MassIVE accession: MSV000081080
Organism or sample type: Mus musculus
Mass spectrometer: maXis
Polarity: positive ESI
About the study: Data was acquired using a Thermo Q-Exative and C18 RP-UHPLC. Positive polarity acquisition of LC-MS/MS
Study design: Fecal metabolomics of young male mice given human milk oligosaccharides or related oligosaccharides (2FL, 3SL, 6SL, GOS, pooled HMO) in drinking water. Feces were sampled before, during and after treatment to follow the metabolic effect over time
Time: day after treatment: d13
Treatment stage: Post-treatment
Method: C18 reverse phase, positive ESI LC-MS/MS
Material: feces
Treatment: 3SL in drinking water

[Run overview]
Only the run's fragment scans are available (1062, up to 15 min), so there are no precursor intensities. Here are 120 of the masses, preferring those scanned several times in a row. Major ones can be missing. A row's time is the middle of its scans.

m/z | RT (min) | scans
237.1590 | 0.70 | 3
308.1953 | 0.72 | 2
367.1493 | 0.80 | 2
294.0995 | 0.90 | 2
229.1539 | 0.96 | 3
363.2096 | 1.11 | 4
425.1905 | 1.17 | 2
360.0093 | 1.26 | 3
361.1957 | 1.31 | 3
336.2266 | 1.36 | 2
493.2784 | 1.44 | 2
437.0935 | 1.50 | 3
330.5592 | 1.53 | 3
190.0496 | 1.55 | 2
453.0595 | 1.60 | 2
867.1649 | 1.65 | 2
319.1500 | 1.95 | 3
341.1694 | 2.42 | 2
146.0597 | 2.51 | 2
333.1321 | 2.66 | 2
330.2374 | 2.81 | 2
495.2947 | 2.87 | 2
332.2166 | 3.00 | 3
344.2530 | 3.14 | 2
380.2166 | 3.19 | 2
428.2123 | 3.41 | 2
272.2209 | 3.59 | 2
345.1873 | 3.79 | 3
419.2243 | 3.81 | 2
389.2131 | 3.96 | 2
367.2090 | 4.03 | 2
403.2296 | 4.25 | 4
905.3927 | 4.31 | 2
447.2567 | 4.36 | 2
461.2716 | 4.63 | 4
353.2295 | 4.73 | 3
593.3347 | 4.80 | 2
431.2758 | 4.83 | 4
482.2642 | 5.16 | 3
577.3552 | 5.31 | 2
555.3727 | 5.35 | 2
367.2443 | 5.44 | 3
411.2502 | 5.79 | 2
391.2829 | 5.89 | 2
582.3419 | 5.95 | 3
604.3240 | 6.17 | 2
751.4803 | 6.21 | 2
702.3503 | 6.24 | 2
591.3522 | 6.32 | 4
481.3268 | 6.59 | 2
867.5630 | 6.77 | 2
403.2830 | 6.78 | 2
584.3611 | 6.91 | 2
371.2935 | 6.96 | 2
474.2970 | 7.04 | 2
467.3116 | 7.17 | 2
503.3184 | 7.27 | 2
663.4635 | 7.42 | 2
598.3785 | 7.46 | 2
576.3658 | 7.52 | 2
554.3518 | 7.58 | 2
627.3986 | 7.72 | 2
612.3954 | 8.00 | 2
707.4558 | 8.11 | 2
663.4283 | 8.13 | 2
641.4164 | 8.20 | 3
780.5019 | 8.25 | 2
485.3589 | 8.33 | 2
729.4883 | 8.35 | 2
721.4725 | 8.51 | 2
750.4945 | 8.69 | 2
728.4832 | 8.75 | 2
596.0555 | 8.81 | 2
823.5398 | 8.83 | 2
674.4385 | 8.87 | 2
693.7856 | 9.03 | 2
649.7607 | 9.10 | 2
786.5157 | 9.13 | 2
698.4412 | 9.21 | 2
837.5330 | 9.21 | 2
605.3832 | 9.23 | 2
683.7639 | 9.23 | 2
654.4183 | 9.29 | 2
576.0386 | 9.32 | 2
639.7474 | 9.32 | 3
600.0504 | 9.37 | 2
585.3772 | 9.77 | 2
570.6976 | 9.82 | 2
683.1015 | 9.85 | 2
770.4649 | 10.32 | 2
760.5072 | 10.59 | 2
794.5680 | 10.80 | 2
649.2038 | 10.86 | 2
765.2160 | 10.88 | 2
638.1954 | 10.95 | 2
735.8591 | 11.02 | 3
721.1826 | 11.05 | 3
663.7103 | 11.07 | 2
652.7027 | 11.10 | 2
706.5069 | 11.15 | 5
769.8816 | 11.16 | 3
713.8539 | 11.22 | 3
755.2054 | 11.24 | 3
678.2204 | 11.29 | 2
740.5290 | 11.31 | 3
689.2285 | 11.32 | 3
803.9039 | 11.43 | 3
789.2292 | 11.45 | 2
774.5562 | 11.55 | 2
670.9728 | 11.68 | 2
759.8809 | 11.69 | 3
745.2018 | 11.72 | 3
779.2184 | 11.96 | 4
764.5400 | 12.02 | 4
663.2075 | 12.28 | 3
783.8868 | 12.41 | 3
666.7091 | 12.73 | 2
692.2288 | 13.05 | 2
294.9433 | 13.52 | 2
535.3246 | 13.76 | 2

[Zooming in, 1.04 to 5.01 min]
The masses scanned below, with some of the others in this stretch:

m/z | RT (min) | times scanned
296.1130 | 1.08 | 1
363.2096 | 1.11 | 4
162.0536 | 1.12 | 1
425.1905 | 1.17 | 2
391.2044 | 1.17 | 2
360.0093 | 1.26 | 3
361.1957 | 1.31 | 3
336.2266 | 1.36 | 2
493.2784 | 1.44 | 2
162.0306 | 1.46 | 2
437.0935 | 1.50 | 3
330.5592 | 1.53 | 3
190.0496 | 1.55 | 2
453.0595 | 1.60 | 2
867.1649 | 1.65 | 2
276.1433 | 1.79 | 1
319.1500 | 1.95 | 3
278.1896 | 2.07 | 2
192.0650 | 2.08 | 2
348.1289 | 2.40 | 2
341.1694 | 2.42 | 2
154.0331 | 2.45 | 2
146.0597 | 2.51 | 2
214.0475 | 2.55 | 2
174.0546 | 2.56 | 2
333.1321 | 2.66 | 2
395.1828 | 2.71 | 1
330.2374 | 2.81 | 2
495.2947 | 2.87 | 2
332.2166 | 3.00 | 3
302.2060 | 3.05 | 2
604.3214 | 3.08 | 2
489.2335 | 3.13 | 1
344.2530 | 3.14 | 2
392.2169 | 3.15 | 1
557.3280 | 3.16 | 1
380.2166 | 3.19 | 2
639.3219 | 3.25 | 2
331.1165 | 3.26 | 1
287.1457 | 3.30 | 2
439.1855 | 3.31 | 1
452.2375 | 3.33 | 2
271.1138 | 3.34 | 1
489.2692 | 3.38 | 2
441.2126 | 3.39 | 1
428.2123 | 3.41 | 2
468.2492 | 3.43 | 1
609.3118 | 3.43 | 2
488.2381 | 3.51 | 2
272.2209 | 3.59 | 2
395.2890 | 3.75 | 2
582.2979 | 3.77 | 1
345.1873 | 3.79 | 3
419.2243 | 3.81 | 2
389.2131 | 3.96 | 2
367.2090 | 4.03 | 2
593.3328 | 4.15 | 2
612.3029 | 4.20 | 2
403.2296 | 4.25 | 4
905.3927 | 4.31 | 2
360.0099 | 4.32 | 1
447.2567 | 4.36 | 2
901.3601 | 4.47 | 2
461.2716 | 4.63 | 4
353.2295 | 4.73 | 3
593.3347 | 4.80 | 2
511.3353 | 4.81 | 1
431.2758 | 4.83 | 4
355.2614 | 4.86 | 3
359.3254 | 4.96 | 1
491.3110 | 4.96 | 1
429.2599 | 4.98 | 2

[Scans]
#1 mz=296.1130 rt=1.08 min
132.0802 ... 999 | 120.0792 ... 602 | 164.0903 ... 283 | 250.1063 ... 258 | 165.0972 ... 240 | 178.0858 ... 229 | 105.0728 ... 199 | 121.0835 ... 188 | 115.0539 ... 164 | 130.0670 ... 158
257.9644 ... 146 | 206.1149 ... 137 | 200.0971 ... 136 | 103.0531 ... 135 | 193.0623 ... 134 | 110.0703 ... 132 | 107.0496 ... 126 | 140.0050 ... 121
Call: Fragments with one fitting formula: 132.0802 C9H10N+, 115.0539 C9H7+, 110.0703 C5H8N3+.

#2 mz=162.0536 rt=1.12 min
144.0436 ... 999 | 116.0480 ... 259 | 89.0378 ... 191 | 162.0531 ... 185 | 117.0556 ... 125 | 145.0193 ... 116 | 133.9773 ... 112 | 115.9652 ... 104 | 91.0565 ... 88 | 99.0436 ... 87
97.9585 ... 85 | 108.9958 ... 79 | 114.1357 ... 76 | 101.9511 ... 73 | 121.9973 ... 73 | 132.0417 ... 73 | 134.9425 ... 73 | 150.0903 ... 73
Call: C9H8NO2+; most likely C9H7NO2 as [M+H]+. No structure assigned. This scan alone may not settle the call. (p = 0.85).
Peak assignments:
  162.0531: C9H8NO2+ (precursor)
  144.0436: C9H6NO+ (H2O lost)
  89.0378: C7H5+ (C2H3NO2 lost)
Possible structures for C9H7NO2 [M+H]+ (probability):
  2,8-Quinolinediol, O=c1ccc2cccc(O)c2[nH]1 0.09
  quinoline-2,6-diol, Oc1ccc2nc(O)ccc2c1 0.04
  none of these 0.87

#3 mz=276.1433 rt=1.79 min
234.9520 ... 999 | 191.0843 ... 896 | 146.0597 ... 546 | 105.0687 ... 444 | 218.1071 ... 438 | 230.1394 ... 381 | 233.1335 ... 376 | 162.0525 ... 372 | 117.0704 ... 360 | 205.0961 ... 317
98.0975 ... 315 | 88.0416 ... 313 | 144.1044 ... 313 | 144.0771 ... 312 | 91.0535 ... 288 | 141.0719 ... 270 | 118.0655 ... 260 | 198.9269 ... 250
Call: Unknown.

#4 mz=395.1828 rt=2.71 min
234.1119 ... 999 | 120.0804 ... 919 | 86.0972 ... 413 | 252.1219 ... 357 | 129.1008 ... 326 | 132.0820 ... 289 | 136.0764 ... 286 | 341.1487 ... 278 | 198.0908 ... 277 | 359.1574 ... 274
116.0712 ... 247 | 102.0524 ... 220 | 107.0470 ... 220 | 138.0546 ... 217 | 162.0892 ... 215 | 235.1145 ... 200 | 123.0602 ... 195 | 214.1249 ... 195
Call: Fragments with one fitting formula: 138.0546 C7H8NO2+, 120.0804 C8H10N+. Possible markers: 120.0804 (phenylalanine immonium).

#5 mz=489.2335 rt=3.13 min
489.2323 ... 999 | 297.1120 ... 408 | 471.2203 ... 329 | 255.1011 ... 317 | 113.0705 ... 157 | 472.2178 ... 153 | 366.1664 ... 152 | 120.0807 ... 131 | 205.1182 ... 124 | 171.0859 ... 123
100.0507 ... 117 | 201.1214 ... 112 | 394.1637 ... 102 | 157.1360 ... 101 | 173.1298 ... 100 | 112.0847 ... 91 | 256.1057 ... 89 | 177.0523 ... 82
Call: Ion formula probably C24H33N4O7+. (p = 0.52).
Peak assignments:
  489.2323: C24H33N4O7+ (precursor)
  471.2203: C24H31N4O6+ (H2O lost)
  394.1637: C23H24NO5+
  297.1120: C18H17O4+ (C6H16N4O3 lost)
  255.1011: C16H15O3+
  205.1182: C8H17N2O4+
  177.0523: C8H7N3O2+•
  120.0807: C8H10N+
  113.0705: C5H9N2O+
  100.0507: C3H6N3O+

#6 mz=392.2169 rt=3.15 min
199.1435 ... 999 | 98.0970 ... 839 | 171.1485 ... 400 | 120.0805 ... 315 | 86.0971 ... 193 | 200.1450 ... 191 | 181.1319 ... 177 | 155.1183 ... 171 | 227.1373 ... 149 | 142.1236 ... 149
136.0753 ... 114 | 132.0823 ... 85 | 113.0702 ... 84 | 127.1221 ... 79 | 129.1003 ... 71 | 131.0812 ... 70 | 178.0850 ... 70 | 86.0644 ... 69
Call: Ion formula probably C20H30N3O5+. This scan alone may not settle the call. (p = 0.78).
Peak assignments:
  227.1373: C11H19N2O3+ (C9H11NO2 lost)
  199.1435: C10H19N2O2+ (C10H11NO3 lost)
  178.0850: C10H12NO2+
  171.1485: C9H19N2O+
  155.1183: C8H15N2O+
  136.0753: C8H10NO+
  131.0812: C5H11N2O2+
  127.1221: C7H15N2+
  120.0805: C8H10N+
  113.0702: C5H9N2O+
  98.0970: C6H12N+

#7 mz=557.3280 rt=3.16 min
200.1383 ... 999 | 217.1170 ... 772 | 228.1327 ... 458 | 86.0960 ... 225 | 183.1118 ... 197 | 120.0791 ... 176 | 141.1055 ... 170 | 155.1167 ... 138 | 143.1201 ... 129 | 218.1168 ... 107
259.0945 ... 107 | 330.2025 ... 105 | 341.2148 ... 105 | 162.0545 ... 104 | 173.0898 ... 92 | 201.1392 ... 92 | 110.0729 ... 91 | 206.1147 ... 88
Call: Ion formula probably C25H45N6O8+. (p = 0.52).
Peak assignments:
  341.2148: C15H33O8+
  228.1327: C10H18N3O3+
  218.1168: C13H16NO2+
  217.1170: C9H17N2O4+
  200.1383: C9H18N3O2+
  183.1118: C9H15N2O2+
  162.0545: C9H8NO2+
  155.1167: C8H15N2O+
  86.0960: C5H12N+
Possible structures for C25H44N6O8 [M+H]+ (probability):
  CCC(C)C(N)C(=O)NC(CC(N)=O)C(=O)NC(CC(C)C)C(=O)N1CCCC1C(=O)NC(C(=O)O)C(C)O (in silico) 0.10
  CCC(C)C(NC(=O)C(NC(=O)CNC(=O)C(N)CC(C)C)C(C)O)C(=O)N1CCCC1C(=O)NCC(=O)O 0.04
  none of these 0.86

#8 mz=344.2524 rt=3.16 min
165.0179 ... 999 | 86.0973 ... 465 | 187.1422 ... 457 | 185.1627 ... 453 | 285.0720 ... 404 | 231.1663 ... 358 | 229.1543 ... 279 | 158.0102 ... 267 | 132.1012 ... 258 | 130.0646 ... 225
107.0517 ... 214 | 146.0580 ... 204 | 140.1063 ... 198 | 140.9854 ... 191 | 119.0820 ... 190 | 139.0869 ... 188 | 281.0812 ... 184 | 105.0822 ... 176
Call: Ion formula C17H34N3O4+; adduct and structure open. This scan alone may not settle the call.

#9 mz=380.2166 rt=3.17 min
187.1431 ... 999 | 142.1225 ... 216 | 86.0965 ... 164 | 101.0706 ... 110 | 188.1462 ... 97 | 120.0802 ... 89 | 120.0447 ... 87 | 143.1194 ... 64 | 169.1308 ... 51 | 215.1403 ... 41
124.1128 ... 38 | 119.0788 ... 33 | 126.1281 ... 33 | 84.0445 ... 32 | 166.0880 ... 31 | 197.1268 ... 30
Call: Tentatively Thr-Ile-Phe, CCC(C)C(NC(=O)C(N)C(C)O)C(=O)NC(Cc1ccccc1)C(=O)O or a related isomer (C19H29N3O5, [M+H]+). (p = 0.52).
Peak assignments:
  187.1431: C9H19N2O2+ (C10H11NO3 lost)
  142.1225: C8H16NO+
  120.0802: C8H10N+
  120.0447: C7H6NO+
  101.0706: C4H9N2O+
  86.0965: C5H12N+
Possible structures for C19H29N3O5 [M+H]+ (probability):
  Thr-Ile-Phe, CCC(C)C(NC(=O)C(N)C(C)O)C(=O)NC(Cc1ccccc1)C(=O)O 0.44
  Thr-Leu-Phe, CC(C)CC(NC(=O)C(N)C(C)O)C(=O)NC(Cc1ccccc1)C(=O)O 0.07
  none of these 0.49

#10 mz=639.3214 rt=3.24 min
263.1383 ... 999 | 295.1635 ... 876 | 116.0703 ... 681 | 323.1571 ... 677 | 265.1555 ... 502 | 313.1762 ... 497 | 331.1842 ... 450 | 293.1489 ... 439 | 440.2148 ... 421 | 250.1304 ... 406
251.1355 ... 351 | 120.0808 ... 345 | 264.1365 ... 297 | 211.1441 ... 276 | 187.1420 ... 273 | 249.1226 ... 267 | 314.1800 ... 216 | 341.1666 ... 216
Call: Ion formula probably C30H47N4O11+. (p = 0.71).
Peak assignments:
  440.2148: C21H32N2O8+•
  341.1666: C11H25N4O8+
  331.1842: C15H27N2O6+
  313.1762: C15H25N2O5+
  295.1635: C15H23N2O4+
  293.1489: C15H21N2O4+
  265.1555: C17H19N3+•
  264.1365: C18H18NO+
  263.1383: C14H19N2O3+
  250.1304: C13H18N2O3+•
  249.1226: C13H17N2O3+
  211.1441: C11H19N2O2+
  120.0808: C8H10N+
  116.0703: C5H10NO2+
Possible structures for C30H46N4O11 [M+H]+ (probability):
  CC(C)CC(NC(=O)C(NCC(=O)C(O)C(O)C(O)CO)C(C)O)C(=O)NC(Cc1ccccc1)C(=O)N1CCCC1C(=O)O (in silico) 0.11
  CCC(C)C(NC(=O)C(NCC(=O)C(O)C(O)C(O)CO)C(C)O)C(=O)NC(Cc1ccccc1)C(=O)N1CCCC1C(=O)O (in silico) 0.06
  none of these 0.83

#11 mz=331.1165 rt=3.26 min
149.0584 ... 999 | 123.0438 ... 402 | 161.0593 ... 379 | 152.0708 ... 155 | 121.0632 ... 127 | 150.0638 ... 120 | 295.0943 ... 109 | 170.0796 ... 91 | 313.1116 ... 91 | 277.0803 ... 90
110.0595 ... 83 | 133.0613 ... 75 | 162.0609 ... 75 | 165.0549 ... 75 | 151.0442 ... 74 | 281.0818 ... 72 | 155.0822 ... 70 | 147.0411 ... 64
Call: C18H19O6+; most likely C18H18O6 as [M+H]+. No structure assigned. This scan alone may not settle the call. (p = 0.70).
Peak assignments:
  295.0943: C18H15O4+ (2 H2O lost)
  165.0549: C9H9O3+ (C9H10O3 lost)
  161.0593: C10H9O2+ (C8H10O4 lost)
  149.0584: C9H9O2+ (C9H10O4 lost)
  123.0438: C7H7O2+

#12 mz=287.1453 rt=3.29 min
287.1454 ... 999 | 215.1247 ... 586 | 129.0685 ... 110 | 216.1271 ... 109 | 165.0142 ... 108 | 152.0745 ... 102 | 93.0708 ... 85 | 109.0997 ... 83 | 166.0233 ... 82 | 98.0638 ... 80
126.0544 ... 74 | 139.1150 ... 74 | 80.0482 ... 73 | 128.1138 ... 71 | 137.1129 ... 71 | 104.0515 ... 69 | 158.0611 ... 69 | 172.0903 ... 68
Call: Ion formula C12H24NaO6+; adduct and structure open. This scan alone may not settle the call.

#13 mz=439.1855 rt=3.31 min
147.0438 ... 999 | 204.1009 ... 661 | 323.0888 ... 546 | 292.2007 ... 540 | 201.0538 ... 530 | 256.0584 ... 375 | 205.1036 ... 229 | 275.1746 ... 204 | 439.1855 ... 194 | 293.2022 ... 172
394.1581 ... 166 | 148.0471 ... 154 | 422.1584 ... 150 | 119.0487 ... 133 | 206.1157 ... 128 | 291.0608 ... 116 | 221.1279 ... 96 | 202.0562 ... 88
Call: C24H27N2O6+; most likely C24H26N2O6 as [M+H]+. No structure assigned. This scan alone may not settle the call. (p = 0.70).
Peak assignments:
  439.1855: C24H27N2O6+ (precursor)
  422.1584: C24H24NO6+ (NH3 lost)
  291.0608: C13H11N2O6+ (C11H16 lost)
  275.1746: C16H23N2O2+ (C8H4O4 lost)
  256.0584: C14H10NO4+ (C10H17NO2 lost)
  221.1279: C12H17N2O2+
  204.1009: C12H14NO2+
  201.0538: C12H9O3+
  147.0438: C9H7O2+
  119.0487: C8H7O+

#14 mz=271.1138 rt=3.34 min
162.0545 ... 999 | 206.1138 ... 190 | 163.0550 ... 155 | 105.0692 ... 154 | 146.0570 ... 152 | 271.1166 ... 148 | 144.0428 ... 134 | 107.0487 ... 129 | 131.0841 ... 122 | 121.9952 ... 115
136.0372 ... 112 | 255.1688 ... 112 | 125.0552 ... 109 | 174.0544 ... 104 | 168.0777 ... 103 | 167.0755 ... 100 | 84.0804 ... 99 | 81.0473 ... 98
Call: Neutral losses: C6H10O4 to 125.0552. Fragments with one fitting formula: 107.0487 C7H7O+, 105.0692 C8H9+.

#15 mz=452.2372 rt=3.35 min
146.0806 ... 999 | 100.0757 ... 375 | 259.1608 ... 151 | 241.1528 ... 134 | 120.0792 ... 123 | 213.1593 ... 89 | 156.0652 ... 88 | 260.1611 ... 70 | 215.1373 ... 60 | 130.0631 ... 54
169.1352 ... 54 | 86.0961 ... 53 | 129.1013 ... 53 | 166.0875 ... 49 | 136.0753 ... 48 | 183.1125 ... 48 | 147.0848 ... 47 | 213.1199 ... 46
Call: C22H34N3O7+; most likely C22H33N3O7 as [M+H]+. No structure assigned. This scan alone may not settle the call. (p = 0.84).
Peak assignments:
  241.1528: C12H21N2O3+
  213.1593: C11H21N2O2+
  183.1125: C9H15N2O2+
  156.0652: C7H10NO3+
  146.0806: C6H12NO3+
  136.0753: C8H10NO+
  129.1013: C6H13N2O+
  100.0757: C5H10NO+
  86.0961: C5H12N+

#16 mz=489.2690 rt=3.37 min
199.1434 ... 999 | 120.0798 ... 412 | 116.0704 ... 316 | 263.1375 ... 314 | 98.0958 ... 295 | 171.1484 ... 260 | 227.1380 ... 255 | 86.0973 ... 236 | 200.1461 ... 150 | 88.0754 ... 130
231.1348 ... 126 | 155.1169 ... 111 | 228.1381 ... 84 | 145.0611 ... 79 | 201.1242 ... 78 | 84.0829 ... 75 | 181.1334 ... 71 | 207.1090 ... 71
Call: Ion formula probably C25H37N4O6+. (p = 0.64).
Peak assignments:
  263.1375: C14H19N2O3+
  231.1348: C13H17N3O+•
  228.1381: C15H18NO+
  227.1380: C11H19N2O3+
  207.1090: C6H15N4O4+
  199.1434: C10H19N2O2+
  181.1334: C10H17N2O+
  171.1484: C9H19N2O+
  155.1169: C8H15N2O+
  145.0611: C5H9N2O3+
  120.0798: C8H10N+
  116.0704: C5H10NO2+
  98.0958: C6H12N+
  88.0754: C4H10NO+

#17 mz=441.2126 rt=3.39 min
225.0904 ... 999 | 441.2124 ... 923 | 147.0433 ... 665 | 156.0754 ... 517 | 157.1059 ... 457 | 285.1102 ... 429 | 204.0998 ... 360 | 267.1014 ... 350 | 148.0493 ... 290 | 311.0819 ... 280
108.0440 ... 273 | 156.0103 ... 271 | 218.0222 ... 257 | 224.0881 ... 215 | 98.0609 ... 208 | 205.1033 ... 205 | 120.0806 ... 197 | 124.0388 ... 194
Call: Fragments with one fitting formula: 124.0388 C6H6NO2+, 120.0806 C8H10N+, 108.0440 C6H6NO+. Possible markers: 120.0806 (phenylalanine immonium).

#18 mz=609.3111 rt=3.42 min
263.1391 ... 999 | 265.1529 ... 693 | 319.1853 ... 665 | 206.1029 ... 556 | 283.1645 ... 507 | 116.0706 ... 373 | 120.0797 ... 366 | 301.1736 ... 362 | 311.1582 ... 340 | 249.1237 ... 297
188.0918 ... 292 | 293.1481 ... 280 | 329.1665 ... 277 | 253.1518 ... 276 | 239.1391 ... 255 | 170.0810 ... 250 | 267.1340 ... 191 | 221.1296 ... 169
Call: C29H45N4O10+; most likely C29H44N4O10 as [M+H]+. No structure assigned. (p = 0.88).
Peak assignments:
  329.1665: C10H25N4O8+
  319.1853: C14H27N2O6+
  311.1582: C15H23N2O5+
  301.1736: C14H25N2O5+
  293.1481: C15H21N2O4+
  283.1645: C14H23N2O4+
  267.1340: C13H19N2O4+
  265.1529: C14H21N2O3+
  263.1391: C14H19N2O3+
  249.1237: C13H17N2O3+
  239.1391: C12H19N2O3+
  188.0918: C8H14NO4+
  170.0810: C8H12NO3+
  120.0797: C8H10N+
  116.0706: C5H10NO2+

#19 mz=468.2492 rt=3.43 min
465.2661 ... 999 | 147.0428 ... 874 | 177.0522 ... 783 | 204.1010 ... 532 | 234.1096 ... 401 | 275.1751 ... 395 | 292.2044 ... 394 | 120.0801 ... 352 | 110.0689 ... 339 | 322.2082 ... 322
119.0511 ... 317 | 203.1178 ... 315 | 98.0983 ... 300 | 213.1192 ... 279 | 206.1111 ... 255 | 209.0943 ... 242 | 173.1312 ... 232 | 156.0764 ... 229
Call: Ion formula C26H34N3O5+; adduct and structure open. This scan alone may not settle the call.

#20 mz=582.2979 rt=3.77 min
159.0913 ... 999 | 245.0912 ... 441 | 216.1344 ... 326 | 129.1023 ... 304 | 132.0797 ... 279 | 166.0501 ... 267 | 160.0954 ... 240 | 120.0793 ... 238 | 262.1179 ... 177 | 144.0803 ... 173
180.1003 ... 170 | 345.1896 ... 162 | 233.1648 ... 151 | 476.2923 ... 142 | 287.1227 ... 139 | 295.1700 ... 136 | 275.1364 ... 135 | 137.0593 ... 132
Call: Fragments with one fitting formula: 159.0913 C10H11N2+, 144.0803 C10H10N+, 132.0797 C9H10N+, 129.1023 C6H13N2O+. Possible markers: 159.0913 (tryptophan immonium).

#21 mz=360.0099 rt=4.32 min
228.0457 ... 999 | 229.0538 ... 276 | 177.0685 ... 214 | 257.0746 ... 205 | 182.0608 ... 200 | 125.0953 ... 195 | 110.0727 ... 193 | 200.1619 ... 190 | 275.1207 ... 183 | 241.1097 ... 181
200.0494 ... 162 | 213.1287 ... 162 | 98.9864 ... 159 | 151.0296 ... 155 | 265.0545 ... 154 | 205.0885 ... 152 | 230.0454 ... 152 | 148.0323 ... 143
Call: No annotation.

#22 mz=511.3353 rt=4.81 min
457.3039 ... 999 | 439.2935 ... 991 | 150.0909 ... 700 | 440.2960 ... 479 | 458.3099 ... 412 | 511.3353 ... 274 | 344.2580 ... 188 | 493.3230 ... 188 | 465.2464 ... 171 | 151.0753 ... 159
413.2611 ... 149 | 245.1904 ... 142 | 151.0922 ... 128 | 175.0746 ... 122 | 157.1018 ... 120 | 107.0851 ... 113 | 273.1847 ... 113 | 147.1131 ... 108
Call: C27H47N2O7+; most likely C27H46N2O7 as [M+H]+. No structure assigned. (p = 0.72).
Peak assignments:
  511.3353: C27H47N2O7+ (precursor)
  457.3039: C27H41N2O4+ (3 H2O lost)
  439.2935: C27H39N2O3+
  344.2580: C22H34NO2+ (C5H13NO5 lost)
  273.1847: C18H25O2+
  175.0746: C11H11O2+
  151.0753: C9H11O2+
  150.0909: C9H12NO+
  147.1131: C6H15N2O2+
  107.0851: C8H11+

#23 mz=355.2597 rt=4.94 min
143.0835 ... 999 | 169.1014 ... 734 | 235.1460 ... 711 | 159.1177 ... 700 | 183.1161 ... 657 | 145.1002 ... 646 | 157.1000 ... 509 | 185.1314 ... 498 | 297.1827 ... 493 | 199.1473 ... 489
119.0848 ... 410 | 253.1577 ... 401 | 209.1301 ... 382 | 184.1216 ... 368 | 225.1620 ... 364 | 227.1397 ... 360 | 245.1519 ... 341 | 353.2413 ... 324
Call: Ion formula probably C22H36NaO2+. This scan alone may not settle the call. (p = 0.83).
Peak assignments:
  297.1827: C18H26NaO2+ (C4H10 lost)
  227.1397: C14H20NaO+ (C8H16O lost)
  199.1473: C15H19+
  185.1314: C14H17+
  183.1161: C14H15+
  169.1014: C13H13+
  157.1000: C12H13+
  145.1002: C11H13+
  119.0848: C9H11+

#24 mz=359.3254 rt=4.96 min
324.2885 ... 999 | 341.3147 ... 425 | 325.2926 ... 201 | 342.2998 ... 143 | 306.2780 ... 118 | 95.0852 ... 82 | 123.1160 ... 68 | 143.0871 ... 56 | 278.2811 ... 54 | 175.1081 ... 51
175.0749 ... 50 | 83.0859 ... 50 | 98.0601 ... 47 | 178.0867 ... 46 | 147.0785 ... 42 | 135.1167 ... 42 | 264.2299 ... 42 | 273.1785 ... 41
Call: Ion formula probably C20H43N2O3+. This scan alone may not settle the call. (p = 0.85).
Peak assignments:
  342.2998: C20H40NO3+ (NH3 lost)
  341.3147: C20H41N2O2+ (H2O lost)
  324.2885: C20H38NO2+ (H2O + NH3 lost)
  306.2780: C20H36NO+ (2 H2O + NH3 lost)
  175.1081: C7H15N2O3+ (C13H28 lost)
  135.1167: C10H15+
  123.1160: C9H15+
  98.0601: C5H8NO+
  95.0852: C7H11+
  83.0859: C6H11+

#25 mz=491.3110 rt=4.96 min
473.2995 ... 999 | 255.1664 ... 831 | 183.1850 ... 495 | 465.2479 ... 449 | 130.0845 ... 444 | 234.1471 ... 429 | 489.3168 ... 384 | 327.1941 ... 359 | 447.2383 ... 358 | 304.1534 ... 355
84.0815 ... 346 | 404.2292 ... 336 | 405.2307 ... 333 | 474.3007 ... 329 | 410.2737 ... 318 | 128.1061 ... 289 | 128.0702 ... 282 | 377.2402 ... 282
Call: Ion formula probably C27H43N2O6+. This scan alone may not settle the call.

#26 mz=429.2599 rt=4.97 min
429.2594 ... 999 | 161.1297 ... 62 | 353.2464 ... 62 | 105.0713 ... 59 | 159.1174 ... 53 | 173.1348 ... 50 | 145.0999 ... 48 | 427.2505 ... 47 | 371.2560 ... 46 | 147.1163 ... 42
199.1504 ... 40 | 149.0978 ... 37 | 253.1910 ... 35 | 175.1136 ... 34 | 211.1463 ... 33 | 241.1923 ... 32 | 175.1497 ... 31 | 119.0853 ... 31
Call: Ion formula C24H38NaO5+; adduct and structure open.

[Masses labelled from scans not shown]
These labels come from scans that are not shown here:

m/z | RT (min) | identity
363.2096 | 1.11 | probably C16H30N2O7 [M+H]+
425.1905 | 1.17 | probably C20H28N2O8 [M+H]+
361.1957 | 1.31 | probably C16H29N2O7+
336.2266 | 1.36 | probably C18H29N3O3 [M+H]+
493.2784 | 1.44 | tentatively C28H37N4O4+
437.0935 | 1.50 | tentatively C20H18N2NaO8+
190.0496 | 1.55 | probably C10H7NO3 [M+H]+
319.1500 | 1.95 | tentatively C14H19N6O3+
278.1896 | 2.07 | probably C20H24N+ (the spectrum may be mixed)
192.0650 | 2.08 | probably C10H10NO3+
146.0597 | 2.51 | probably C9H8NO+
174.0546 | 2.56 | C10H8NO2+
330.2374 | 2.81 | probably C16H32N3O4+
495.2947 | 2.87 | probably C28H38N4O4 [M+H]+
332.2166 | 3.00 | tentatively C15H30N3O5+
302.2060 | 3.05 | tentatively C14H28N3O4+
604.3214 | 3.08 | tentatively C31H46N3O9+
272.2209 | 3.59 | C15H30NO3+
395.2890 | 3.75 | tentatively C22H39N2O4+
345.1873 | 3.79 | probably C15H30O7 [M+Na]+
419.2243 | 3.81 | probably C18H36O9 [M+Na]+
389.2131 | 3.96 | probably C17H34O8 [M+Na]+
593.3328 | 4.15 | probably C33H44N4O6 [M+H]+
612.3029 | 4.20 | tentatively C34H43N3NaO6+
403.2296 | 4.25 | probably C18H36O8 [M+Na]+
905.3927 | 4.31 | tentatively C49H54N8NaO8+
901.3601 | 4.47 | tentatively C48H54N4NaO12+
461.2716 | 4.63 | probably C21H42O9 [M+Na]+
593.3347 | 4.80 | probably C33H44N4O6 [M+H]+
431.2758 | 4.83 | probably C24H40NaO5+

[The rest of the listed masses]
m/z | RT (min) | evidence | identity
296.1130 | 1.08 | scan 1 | no label
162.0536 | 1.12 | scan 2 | probably C9H7NO2 [M+H]+
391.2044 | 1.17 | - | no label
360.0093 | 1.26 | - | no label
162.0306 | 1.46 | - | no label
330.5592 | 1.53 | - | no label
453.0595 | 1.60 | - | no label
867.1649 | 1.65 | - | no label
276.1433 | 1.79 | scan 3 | no label
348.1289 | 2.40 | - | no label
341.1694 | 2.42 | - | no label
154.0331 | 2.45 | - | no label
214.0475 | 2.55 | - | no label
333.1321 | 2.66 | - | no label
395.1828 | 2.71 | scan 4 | no label
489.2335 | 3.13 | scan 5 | tentatively C24H33N4O7+
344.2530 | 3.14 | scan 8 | probably C17H34N3O4+
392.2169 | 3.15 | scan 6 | tentatively C20H30N3O5+
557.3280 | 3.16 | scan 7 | tentatively C25H45N6O8+
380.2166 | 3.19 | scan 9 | tentatively Thr-Ile-Phe or an isomer, C19H29N3O5 [M+H]+
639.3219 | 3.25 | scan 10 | tentatively C30H47N4O11+
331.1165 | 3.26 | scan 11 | probably C18H18O6 [M+H]+
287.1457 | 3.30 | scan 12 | probably C12H24NaO6+
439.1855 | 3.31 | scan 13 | probably C24H26N2O6 [M+H]+
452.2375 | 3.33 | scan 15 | probably C22H33N3O7 [M+H]+
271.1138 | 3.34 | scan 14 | no label
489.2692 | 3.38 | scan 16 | tentatively C25H37N4O6+
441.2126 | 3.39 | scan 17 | no label
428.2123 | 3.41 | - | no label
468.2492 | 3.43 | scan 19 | probably C26H34N3O5+
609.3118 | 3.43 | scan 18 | probably C29H44N4O10 [M+H]+
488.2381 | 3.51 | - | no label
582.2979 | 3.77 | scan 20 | no label
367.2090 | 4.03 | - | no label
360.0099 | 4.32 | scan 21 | no label
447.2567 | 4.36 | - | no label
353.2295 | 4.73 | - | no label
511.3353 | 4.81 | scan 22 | probably C27H46N2O7 [M+H]+
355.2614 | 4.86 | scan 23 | tentatively C22H36NaO2+
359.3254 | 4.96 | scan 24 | tentatively C20H43N2O3+
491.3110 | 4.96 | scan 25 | tentatively C27H43N2O6+
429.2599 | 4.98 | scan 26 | probably C24H38NaO5+